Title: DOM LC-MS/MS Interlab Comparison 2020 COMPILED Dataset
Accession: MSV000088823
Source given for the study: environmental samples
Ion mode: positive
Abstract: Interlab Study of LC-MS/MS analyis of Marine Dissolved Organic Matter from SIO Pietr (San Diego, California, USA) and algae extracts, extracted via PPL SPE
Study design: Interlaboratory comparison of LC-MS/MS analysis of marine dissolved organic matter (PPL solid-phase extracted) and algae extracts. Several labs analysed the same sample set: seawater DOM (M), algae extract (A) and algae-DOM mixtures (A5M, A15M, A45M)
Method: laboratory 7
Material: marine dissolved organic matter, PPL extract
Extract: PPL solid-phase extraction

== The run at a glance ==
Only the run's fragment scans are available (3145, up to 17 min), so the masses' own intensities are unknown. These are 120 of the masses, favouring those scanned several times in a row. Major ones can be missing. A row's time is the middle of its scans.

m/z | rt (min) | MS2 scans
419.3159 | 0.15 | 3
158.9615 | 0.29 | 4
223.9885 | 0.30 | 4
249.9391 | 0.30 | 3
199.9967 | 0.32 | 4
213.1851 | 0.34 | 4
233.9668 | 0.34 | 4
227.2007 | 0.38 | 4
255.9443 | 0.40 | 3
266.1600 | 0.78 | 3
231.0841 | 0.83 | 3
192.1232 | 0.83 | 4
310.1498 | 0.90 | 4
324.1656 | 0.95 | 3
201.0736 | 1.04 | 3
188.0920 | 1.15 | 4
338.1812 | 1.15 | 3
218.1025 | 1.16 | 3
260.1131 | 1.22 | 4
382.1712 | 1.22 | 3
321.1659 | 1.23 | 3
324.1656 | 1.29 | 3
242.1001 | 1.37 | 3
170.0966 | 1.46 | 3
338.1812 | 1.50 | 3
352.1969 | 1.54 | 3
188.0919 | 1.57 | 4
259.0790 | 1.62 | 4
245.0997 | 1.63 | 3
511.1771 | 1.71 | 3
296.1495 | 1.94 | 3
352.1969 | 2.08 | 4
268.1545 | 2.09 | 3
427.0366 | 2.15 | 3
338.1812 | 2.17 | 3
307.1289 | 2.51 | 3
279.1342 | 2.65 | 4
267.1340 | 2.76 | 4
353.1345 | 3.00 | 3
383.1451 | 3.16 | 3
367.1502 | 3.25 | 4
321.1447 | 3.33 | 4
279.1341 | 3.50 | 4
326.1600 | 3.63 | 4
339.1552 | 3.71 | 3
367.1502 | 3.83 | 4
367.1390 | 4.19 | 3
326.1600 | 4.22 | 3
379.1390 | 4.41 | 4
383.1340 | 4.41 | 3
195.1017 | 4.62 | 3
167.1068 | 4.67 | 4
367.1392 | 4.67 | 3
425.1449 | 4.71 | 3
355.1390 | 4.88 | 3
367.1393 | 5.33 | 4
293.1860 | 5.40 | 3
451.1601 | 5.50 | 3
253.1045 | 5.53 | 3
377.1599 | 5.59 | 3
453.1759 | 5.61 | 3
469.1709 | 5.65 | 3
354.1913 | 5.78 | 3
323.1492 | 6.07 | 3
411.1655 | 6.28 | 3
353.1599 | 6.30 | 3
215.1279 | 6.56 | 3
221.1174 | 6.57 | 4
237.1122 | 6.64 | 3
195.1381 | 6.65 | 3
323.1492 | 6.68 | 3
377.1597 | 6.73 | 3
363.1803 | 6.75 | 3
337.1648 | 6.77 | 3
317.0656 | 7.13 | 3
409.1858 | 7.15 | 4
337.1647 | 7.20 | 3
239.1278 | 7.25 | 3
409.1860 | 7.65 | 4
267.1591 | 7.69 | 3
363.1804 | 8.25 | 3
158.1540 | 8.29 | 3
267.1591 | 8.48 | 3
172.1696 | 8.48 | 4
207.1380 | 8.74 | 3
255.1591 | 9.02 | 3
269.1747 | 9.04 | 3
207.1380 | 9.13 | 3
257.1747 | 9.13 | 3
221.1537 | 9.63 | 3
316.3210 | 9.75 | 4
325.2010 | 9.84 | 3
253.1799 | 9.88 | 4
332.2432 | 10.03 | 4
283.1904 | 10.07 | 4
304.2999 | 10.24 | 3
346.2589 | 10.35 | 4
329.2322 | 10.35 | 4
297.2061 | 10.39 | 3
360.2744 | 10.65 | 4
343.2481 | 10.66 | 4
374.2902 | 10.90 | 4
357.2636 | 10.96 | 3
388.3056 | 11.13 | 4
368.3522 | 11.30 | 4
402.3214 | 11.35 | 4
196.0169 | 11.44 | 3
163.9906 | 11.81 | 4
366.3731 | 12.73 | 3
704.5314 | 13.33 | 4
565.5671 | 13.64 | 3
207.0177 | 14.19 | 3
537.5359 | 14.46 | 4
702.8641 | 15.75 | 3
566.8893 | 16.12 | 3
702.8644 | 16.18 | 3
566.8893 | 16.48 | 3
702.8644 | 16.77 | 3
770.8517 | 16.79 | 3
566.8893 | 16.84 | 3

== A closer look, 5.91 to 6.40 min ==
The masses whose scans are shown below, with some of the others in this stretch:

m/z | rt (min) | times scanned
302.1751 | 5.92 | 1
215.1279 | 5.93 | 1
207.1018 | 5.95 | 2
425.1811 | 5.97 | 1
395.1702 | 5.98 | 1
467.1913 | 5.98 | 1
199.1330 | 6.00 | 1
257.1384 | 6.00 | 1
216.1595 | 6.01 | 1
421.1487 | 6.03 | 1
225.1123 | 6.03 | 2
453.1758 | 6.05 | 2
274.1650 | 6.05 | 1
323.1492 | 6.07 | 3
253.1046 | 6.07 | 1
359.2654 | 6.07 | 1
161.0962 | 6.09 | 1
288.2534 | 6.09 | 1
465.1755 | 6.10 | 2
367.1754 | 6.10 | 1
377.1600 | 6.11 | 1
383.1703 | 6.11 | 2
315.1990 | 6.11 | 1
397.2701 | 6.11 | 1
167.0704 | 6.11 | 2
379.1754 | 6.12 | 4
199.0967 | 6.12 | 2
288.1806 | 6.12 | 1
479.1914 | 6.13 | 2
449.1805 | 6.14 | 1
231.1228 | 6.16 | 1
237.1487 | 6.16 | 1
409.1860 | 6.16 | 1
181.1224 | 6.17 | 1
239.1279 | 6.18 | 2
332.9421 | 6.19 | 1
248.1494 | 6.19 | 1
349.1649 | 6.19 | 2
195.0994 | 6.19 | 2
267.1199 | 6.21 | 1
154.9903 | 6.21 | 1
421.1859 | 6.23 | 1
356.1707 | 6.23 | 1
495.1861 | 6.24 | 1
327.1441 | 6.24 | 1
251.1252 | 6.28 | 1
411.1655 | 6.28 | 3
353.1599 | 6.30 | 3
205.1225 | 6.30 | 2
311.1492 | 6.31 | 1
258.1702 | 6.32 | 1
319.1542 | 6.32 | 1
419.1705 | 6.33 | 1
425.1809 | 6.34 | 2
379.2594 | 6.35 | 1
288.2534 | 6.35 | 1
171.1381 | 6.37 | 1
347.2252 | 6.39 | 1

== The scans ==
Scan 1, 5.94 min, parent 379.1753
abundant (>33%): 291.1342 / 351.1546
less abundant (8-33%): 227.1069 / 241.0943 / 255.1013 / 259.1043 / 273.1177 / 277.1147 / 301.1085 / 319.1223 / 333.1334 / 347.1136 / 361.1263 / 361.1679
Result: Likely formula C20H26O7 ([M+H]+, ion C20H27O7+).

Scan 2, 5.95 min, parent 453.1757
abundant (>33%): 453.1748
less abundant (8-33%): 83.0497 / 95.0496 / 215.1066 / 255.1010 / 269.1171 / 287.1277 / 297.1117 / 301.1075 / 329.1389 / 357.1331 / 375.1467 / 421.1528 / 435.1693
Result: Ion formula probably C22H29O10+. Confidence 0.90.
Fragment ions: 83.0497 C5H7O+; 95.0496 C6H7O+; 215.1066 C14H15O2+; 301.1075 C17H17O5+ loss of C5H12O5; 329.1389 C19H21O5+ loss of C3H8O5; 453.1748 precursor

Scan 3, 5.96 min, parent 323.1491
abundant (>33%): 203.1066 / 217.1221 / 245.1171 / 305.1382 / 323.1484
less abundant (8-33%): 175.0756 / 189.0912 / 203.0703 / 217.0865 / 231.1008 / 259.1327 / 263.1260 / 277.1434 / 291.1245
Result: Likely formula C17H22O6 ([M+H]+, ion C17H23O6+). Confidence 0.87.
Fragment ions: 175.0756 C11H11O2+ loss of C6H12O4; 189.0912 C12H13O2+ loss of C5H10O4; 203.0703 C12H11O3+ loss of C5H12O3; 203.1066 C13H15O2+ loss of C4H8O4; 217.0865 C13H13O3+ loss of C4H10O3; 217.1221 C14H17O2+ loss of C3H6O4; 245.1171 C15H17O3+ loss of C2H6O3; 277.1434 C16H21O4+ loss of CH2O2; 291.1245 C16H19O5+ loss of CH4O; 323.1484 precursor

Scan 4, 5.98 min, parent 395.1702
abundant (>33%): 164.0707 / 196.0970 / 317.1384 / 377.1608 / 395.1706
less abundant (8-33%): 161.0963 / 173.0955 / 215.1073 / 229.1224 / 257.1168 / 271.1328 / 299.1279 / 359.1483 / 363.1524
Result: Likely formula C20H26O8 ([M+H]+, ion C20H27O8+). Confidence 0.94.
Fragment ions: 161.0963 C11H13O+; 215.1073 C14H15O2+ loss of C6H12O6; 229.1224 C15H17O2+ loss of C5H10O6; 299.1279 C18H19O4+; 377.1608 C20H25O7+ loss of H2O; 395.1706 precursor

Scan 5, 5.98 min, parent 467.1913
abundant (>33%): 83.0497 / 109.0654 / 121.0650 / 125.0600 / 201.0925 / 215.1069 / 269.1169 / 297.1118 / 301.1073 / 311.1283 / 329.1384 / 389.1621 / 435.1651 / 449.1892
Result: Ion formula probably C23H31O10+. Confidence 0.58.
Fragment ions: 83.0497 C5H7O+; 109.0654 C7H9O+; 121.0650 C8H9O+; 125.0600 C7H9O2+; 201.0925 C13H13O2+; 215.1069 C14H15O2+; 301.1073 C17H17O5+ loss of C6H14O5

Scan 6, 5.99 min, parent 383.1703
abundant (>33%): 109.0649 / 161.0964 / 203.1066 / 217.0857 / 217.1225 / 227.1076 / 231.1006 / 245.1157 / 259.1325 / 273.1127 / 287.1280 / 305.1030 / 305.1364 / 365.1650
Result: Likely formula C19H26O8 ([M+H]+, ion C19H27O8+). Confidence 0.93.
Fragment ions: 109.0649 C7H9O+; 161.0964 C11H13O+; 203.1066 C13H15O2+ loss of C6H12O6; 217.0857 C13H13O3+ loss of C6H14O5; 217.1225 C14H17O2+ loss of C5H10O6; 273.1127 C16H17O4+; 287.1280 C17H19O4+; 305.1030 C16H17O6+

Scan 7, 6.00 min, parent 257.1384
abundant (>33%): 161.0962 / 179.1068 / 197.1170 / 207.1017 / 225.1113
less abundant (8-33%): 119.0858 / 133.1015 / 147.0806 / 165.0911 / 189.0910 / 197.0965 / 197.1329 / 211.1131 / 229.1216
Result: Likely formula C13H20O5 ([M+H]+, ion C13H21O5+). Confidence 0.77.
Fragment ions: 119.0858 C9H11+ loss of C4H10O5; 133.1015 C10H13+ loss of C3H8O5; 147.0806 C10H11O+; 161.0962 C11H13O+; 165.0911 C10H13O2+ loss of C3H8O3; 179.1068 C11H15O2+ loss of C2H6O3; 189.0910 C12H13O2+; 197.1170 C11H17O3+ loss of C2H4O2; 207.1017 C12H15O3+

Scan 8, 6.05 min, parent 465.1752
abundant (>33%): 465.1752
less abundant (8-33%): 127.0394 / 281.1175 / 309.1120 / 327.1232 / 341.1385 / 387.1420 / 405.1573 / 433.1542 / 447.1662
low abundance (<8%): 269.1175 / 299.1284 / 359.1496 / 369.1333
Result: Ion formula probably C23H29O10+. Confidence 0.84.
Fragment ions: 127.0394 C6H7O3+; 269.1175 C17H17O3+ loss of C6H12O7; 281.1175 C18H17O3+ loss of C5H12O7; 299.1284 C18H19O4+ loss of C5H10O6; 327.1232 C19H19O5+ loss of C4H10O5; 359.1496 C20H23O6+ loss of C3H6O4; 447.1662 C23H27O9+ loss of H2O; 465.1752 precursor

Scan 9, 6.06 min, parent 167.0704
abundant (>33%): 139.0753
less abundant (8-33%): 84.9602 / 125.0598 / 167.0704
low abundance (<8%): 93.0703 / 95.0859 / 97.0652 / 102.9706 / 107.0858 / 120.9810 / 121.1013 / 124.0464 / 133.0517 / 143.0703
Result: Ion formula probably C9H11O3+. Confidence 0.59.
Chance of each structure for C9H10O3 [M+H]+: 3,5-Dimethoxybenzaldehyde, COc1cc(C=O)cc(OC)c1 (0.14); something else (0.86)
Fragment ions: 97.0652 C6H9O+ loss of C3H2O2; 125.0598 C7H9O2+ loss of C2H2O; 139.0753 C8H11O2+ loss of CO; 167.0704 precursor

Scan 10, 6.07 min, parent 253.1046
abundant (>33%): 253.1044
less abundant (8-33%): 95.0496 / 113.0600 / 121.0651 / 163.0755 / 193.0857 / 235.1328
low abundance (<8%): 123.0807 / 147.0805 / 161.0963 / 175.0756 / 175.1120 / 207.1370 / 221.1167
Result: Likely formula C11H18O5 ([M+Na]+, ion C11H18NaO5+). Confidence 0.84.
Fragment ions: 95.0496 C6H7O+ loss of C5H11NaO4; 113.0600 C6H9O2+ loss of C5H9NaO3; 121.0651 C8H9O+; 123.0807 C8H11O+ loss of C3H7NaO4; 147.0805 C10H11O+; 161.0963 C11H13O+; 163.0755 C10H11O2+; 175.0756 C11H11O2+; 193.0857 C11H13O3+; 253.1044 precursor

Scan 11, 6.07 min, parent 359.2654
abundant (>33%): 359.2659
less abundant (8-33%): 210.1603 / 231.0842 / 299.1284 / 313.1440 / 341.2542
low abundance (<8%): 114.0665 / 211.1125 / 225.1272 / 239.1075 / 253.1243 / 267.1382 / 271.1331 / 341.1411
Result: Ion formula probably C17H35N4O4+. This scan alone may not settle the call.

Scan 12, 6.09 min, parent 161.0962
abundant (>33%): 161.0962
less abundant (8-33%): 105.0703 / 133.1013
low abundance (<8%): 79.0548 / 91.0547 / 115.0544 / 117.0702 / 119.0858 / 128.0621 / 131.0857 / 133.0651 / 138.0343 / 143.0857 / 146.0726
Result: Ion formula C11H13O+; adduct and structure open. Confidence 1.00.
Fragment ions: 79.0548 C6H7+ loss of C5H6O; 91.0547 C7H7+ loss of C4H6O; 105.0703 C8H9+ loss of C3H4O; 115.0544 C9H7+ loss of C2H6O; 117.0702 C9H9+ loss of C2H4O; 119.0858 C9H11+ loss of C2H2O; 128.0621 C10H8+•; 131.0857 C10H11+ loss of CH2O; 133.0651 C9H9O+ loss of C2H4; 133.1013 C10H13+ loss of CO; 143.0857 C11H11+ loss of H2O; 146.0726 C10H10O+•; 161.0962 precursor

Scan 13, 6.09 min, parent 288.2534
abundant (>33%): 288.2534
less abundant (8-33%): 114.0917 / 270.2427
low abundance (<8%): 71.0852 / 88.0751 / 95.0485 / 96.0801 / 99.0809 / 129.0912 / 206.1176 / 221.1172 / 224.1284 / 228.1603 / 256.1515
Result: Ion formula C16H34NO3+; adduct and structure open. Confidence 0.99.
Fragment ions: 71.0852 C5H11+; 95.0485 C6H7O+; 99.0809 C6H11O+ loss of C10H23NO2; 129.0912 C7H13O2+ loss of C9H21NO; 270.2427 C16H32NO2+ loss of H2O; 288.2534 precursor

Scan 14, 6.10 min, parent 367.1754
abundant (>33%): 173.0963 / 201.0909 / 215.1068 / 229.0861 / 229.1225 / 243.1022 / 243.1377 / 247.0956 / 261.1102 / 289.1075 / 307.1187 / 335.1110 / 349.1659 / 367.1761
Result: Likely formula C19H26O7 ([M+H]+, ion C19H27O7+). Confidence 0.81.
Fragment ions: 173.0963 C12H13O+ loss of C7H14O6; 201.0909 C13H13O2+ loss of C6H14O5; 215.1068 C14H15O2+ loss of C5H12O5; 229.1225 C15H17O2+ loss of C4H10O5; 289.1075 C16H17O5+; 307.1187 C16H19O6+ loss of C3H8O; 349.1659 C19H25O6+ loss of H2O; 367.1761 precursor

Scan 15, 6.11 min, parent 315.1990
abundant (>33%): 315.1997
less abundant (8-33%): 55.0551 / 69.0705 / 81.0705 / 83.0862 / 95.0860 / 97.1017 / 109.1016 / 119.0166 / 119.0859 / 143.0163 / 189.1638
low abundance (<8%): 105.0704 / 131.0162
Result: Low-mass fragments fit 109.1016 C8H13+, 105.0704 C8H9+, 97.1017 C7H13+, 95.0860 C7H11+, 83.0862 C6H11+, 81.0705 C6H9+, 69.0705 C5H9+.

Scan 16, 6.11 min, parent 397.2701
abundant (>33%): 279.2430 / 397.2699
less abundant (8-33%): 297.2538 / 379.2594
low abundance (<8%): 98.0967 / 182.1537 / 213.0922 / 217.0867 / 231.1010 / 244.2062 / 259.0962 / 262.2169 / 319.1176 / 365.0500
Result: Ion formula probably C21H37N2O5+. Another ion of the same compound would help confirm this.

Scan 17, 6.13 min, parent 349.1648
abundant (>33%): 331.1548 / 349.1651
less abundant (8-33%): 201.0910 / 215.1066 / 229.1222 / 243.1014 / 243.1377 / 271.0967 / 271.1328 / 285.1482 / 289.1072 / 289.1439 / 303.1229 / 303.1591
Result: Ion formula C19H25O6+; adduct and structure open. Confidence 1.00.
Fragment ions: 201.0910 C13H13O2+ loss of C6H12O4; 215.1066 C14H15O2+ loss of C5H10O4; 229.1222 C15H17O2+ loss of C4H8O4; 271.0967 C16H15O4+; 271.1328 C17H19O3+ loss of C2H6O3; 289.1072 C16H17O5+ loss of C3H8O; 289.1439 C17H21O4+ loss of C2H4O2; 303.1229 C17H19O5+ loss of C2H6O; 331.1548 C19H23O5+ loss of H2O; 349.1651 precursor

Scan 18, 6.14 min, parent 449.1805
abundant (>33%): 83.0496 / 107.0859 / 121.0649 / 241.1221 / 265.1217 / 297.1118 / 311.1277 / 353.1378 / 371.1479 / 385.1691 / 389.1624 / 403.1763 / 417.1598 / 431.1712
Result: Ion formula C23H29O9+; adduct and structure open. Confidence 0.98.
Fragment ions: 83.0496 C5H7O+; 107.0859 C8H11+; 121.0649 C8H9O+; 403.1763 C22H27O7+ loss of CH2O2; 431.1712 C23H27O8+ loss of H2O

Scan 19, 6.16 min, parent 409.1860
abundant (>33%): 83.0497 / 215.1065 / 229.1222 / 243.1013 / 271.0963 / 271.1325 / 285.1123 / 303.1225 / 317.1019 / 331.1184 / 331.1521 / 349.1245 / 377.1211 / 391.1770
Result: Likely formula C21H28O8 ([M+H]+, ion C21H29O8+).

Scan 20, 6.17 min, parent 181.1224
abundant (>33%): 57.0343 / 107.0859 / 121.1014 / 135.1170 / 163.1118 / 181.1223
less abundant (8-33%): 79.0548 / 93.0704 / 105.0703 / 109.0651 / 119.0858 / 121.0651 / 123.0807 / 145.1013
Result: Likely Dihydroactinidiolide, CC1(C)CCCC2(C)OC(=O)C=C12 (C11H16O2, [M+H]+). Confidence 0.79. Likely class: Benzofurans.
Chance of each structure for C11H16O2 [M+H]+: Dihydroactinidiolide, CC1(C)CCCC2(C)OC(=O)C=C12 (0.79); something else (0.21)
Fragment ions: 57.0343 C3H5O+ loss of C8H12O; 79.0548 C6H7+ loss of C5H10O2; 93.0704 C7H9+ loss of C4H8O2; 105.0703 C8H9+ loss of C3H8O2; 107.0859 C8H11+ loss of C3H6O2; 109.0651 C7H9O+ loss of C4H8O; 119.0858 C9H11+ loss of C2H6O2; 121.0651 C8H9O+ loss of C3H8O; 121.1014 C9H13+ loss of C2H4O2; 123.0807 C8H11O+ loss of C3H6O; 135.1170 C10H15+ loss of CH2O2; 145.1013 C11H13+ loss of 2 H2O; 163.1118 C11H15O+ loss of H2O; 181.1223 precursor

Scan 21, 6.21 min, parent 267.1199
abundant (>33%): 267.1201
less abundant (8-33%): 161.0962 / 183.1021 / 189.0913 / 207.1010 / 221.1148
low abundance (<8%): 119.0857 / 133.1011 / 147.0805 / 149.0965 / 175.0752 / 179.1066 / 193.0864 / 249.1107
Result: Ion formula probably C12H20NaO5+. Another ion of the same compound would help confirm this. Confidence 0.72.
Fragment ions: 119.0857 C9H11+; 133.1011 C10H13+; 147.0805 C10H11O+; 149.0965 C10H13O+; 161.0962 C11H13O+; 175.0752 C11H11O2+; 179.1066 C11H15O2+; 183.1021 C10H15O3+ loss of C2H5NaO2; 189.0913 C12H13O2+; 193.0864 C11H13O3+; 221.1148 C11H18NaO3+ loss of CH2O2; 249.1107 C12H18NaO4+ loss of H2O; 267.1201 precursor

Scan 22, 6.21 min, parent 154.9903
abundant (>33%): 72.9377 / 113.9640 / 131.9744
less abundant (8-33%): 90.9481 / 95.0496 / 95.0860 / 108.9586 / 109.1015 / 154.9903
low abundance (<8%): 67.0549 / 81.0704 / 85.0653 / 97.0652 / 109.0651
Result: Reads as inorganic or metal-containing ion. Confidence 0.80.

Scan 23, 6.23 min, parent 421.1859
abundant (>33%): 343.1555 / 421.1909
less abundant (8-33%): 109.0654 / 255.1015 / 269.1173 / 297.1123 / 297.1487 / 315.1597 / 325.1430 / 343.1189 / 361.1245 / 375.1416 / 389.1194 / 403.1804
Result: Likely formula C22H28O8 ([M+H]+, ion C22H29O8+). Confidence 0.85.
Fragment ions: 109.0654 C7H9O+; 255.1015 C16H15O3+ loss of C6H14O5; 269.1173 C17H17O3+ loss of C5H12O5; 297.1487 C19H21O3+ loss of C3H8O5; 315.1597 C19H23O4+ loss of C3H6O4; 343.1189 C19H19O6+; 343.1555 C20H23O5+ loss of C2H6O3; 421.1909 precursor

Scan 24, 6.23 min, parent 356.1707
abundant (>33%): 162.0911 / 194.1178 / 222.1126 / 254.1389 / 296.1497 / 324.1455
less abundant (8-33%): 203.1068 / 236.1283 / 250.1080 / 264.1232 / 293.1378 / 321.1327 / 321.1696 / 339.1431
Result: Likely formula C17H25NO7 ([M+H]+, ion C17H26NO7+). Confidence 0.86.
Fragment ions: 162.0911 C10H12NO+ loss of C7H14O6; 194.1178 C11H16NO2+ loss of C6H10O5; 203.1068 C13H15O2+ loss of C4H11NO5; 222.1126 C12H16NO3+ loss of C5H10O4; 236.1283 C13H18NO3+ loss of C4H8O4; 250.1080 C13H16NO4+ loss of C4H10O3; 254.1389 C13H20NO4+ loss of C4H6O3; 264.1232 C14H18NO4+ loss of C3H8O3; 296.1497 C15H22NO5+ loss of C2H4O2; 324.1455 C16H22NO6+ loss of CH4O

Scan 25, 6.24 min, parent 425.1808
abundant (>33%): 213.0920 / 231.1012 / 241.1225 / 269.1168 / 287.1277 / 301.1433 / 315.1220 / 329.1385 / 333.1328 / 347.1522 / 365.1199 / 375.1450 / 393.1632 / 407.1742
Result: Ion formula probably C21H29O9+.

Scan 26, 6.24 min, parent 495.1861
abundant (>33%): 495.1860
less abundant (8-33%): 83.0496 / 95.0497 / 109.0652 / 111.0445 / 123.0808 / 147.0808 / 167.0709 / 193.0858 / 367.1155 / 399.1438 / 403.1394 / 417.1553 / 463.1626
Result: Ion formula probably C24H31O11+. Confidence 0.83.
Fragment ions: 83.0496 C5H7O+; 95.0497 C6H7O+; 109.0652 C7H9O+; 111.0445 C6H7O2+; 123.0808 C8H11O+; 147.0808 C10H11O+; 167.0709 C9H11O3+; 193.0858 C11H13O3+; 403.1394 C21H23O8+ loss of C3H8O3; 417.1553 C22H25O8+ loss of C2H6O3; 463.1626 C23H27O10+ loss of CH4O; 495.1860 precursor

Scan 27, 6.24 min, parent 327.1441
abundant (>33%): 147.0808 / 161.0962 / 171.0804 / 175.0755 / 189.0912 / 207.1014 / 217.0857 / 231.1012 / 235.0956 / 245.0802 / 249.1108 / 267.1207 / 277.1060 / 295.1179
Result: Likely formula C16H22O7 ([M+H]+, ion C16H23O7+). Confidence 0.90.
Fragment ions: 147.0808 C10H11O+ loss of C6H12O6; 161.0962 C11H13O+ loss of C5H10O6; 171.0804 C12H11O+; 175.0755 C11H11O2+ loss of C5H12O5; 189.0912 C12H13O2+ loss of C4H10O5; 207.1014 C12H15O3+ loss of C4H8O4; 217.0857 C13H13O3+; 295.1179 C15H19O6+ loss of CH4O

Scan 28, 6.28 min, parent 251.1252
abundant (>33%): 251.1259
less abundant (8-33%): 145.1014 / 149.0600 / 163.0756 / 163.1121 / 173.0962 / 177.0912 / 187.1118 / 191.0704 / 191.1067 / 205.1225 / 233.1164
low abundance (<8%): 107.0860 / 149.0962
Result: Likely formula C12H20O4 ([M+Na]+, ion C12H20NaO4+). Confidence 0.84.
Fragment ions: 107.0860 C8H11+ loss of C4H9NaO4; 145.1014 C11H13+; 149.0600 C9H9O2+; 149.0962 C10H13O+; 163.0756 C10H11O2+; 163.1121 C11H15O+; 173.0962 C12H13O+; 177.0912 C11H13O2+; 191.1067 C12H15O2+; 233.1164 C12H18NaO3+ loss of H2O; 251.1259 precursor

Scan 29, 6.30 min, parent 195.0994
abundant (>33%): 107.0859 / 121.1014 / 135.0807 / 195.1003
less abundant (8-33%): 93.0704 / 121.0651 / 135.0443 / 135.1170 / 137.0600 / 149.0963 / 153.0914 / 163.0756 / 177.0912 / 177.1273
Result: Ion formula probably C9H16NaO3+. Another ion of the same compound would help confirm this. Confidence 0.51.
Fragment ions: 93.0704 C7H9+; 107.0859 C8H11+; 121.0651 C8H9O+; 121.1014 C9H13+; 135.0807 C9H11O+; 153.0914 C9H13O2+; 195.1003 precursor

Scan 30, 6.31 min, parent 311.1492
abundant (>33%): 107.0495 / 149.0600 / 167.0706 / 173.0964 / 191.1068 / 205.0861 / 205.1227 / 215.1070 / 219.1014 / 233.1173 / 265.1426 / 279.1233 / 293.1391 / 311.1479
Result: Losses from the precursor: H2O to 293.1391, CH4O to 279.1233. Low-mass fragments fit 107.0495 C7H7O+.

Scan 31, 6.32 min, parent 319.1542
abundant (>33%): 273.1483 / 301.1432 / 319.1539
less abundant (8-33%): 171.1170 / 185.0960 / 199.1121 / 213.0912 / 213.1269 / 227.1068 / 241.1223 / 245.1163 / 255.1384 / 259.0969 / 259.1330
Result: Ion formula C18H23O5+; adduct and structure open. Confidence 0.99.
Fragment ions: 171.1170 C13H15+ loss of C5H8O5; 185.0960 C13H13O+ loss of C5H10O4; 199.1121 C14H15O+ loss of C4H8O4; 213.0912 C14H13O2+ loss of C4H10O3; 227.1068 C15H15O2+ loss of C3H8O3; 241.1223 C16H17O2+ loss of C2H6O3; 255.1384 C17H19O2+ loss of CH2O2 + H2O; 259.0969 C15H15O4+ loss of C3H8O; 259.1330 C16H19O3+ loss of C2H4O2; 319.1539 precursor

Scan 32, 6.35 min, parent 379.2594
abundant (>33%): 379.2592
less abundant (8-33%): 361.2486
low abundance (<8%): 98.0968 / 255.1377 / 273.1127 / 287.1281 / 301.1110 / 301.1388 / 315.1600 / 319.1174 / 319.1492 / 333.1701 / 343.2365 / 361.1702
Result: Ion formula probably C21H35N2O4+. This scan alone may not settle the call.

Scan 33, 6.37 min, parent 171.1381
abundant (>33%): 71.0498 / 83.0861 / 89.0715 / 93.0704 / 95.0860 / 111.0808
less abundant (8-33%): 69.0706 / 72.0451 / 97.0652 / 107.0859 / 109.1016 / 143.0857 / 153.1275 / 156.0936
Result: Ion formula C10H19O2+; adduct and structure open. Confidence 1.00.
Fragment ions: 69.0706 C5H9+ loss of C5H10O2; 71.0498 C4H7O+ loss of C6H12O; 83.0861 C6H11+ loss of C4H8O2; 93.0704 C7H9+; 95.0860 C7H11+ loss of C3H8O2; 97.0652 C6H9O+ loss of C4H10O; 107.0859 C8H11+; 109.1016 C8H13+ loss of C2H6O2; 111.0808 C7H11O+ loss of C3H8O; 153.1275 C10H17O+ loss of H2O

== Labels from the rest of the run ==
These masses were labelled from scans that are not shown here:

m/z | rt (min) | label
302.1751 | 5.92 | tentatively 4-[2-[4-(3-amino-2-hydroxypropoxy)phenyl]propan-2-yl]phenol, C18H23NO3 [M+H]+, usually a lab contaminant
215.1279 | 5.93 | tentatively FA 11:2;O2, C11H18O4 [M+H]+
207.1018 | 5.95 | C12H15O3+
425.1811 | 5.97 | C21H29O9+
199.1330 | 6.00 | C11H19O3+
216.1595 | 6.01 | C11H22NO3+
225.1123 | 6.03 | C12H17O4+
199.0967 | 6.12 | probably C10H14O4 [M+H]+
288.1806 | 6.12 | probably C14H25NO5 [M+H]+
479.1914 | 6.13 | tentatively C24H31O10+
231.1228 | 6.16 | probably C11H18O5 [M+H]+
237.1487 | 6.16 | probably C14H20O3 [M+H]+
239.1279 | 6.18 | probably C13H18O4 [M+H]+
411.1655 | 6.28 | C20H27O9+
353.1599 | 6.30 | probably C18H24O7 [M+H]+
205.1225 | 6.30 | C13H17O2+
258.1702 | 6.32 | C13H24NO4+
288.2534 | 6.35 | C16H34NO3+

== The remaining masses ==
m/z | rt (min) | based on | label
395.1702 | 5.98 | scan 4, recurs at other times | probably C20H26O8 [M+H]+ (perhaps background, or a peak's tail)
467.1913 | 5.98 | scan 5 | tentatively C23H31O10+
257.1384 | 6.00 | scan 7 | probably C13H20O5 [M+H]+
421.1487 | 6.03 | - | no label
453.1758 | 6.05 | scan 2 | tentatively C22H29O10+
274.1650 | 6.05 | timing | probably [M+NH4]+ of the molecule that gives 257.1384 (C13H20O5)
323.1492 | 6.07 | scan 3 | probably C17H22O6 [M+H]+
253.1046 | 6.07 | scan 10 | probably C11H18O5 [M+Na]+
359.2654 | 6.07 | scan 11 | tentatively C17H35N4O4+
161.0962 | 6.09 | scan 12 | C11H13O+
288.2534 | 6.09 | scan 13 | C16H34NO3+
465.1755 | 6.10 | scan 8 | tentatively C23H29O10+
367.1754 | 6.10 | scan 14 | probably C19H26O7 [M+H]+
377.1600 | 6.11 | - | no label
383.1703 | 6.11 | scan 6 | probably C19H26O8 [M+H]+
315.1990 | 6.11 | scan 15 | no label
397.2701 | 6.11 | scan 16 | tentatively C21H37N2O5+
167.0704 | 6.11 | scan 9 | tentatively C9H11O3+
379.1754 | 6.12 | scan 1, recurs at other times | probably C20H26O7 [M+H]+ (perhaps background, or a peak's tail)
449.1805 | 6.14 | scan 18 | C23H29O9+
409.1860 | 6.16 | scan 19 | probably C21H28O8 [M+H]+
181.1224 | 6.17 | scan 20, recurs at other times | likely Dihydroactinidiolide, C11H16O2 [M+H]+ (perhaps background, or a peak's tail)
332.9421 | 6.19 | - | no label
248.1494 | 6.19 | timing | probably [M+NH4]+ of the molecule that gives 231.1228 (C11H18O5)
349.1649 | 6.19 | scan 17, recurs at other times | C19H25O6+ (perhaps background, or a peak's tail)
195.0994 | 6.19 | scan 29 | tentatively C9H16NaO3+
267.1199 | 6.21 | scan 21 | tentatively C12H20NaO5+
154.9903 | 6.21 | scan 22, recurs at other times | probably an inorganic or metal-containing ion (perhaps background, or a peak's tail)
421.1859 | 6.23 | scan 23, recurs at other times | probably C22H28O8 [M+H]+ (perhaps background, or a peak's tail)
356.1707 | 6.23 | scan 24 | probably C17H25NO7 [M+H]+
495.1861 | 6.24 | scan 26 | tentatively C24H31O11+
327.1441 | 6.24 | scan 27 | probably C16H22O7 [M+H]+
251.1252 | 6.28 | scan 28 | probably C12H20O4 [M+Na]+
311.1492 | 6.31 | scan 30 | no label
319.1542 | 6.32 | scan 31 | C18H23O5+
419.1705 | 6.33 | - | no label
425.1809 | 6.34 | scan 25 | tentatively C21H29O9+
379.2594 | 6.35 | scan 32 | tentatively C21H35N2O4+
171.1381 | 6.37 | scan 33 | C10H19O2+
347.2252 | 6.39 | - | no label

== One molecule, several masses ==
- At 6.00 min, 2 masses probably come from one molecule, C13H20O5: 257.1384 [M+H]+ and 274.1650 [M+NH4]+.
- At 6.16 min, 2 masses probably come from one molecule, C11H18O5: 231.1228 [M+H]+ and 248.1494 [M+NH4]+.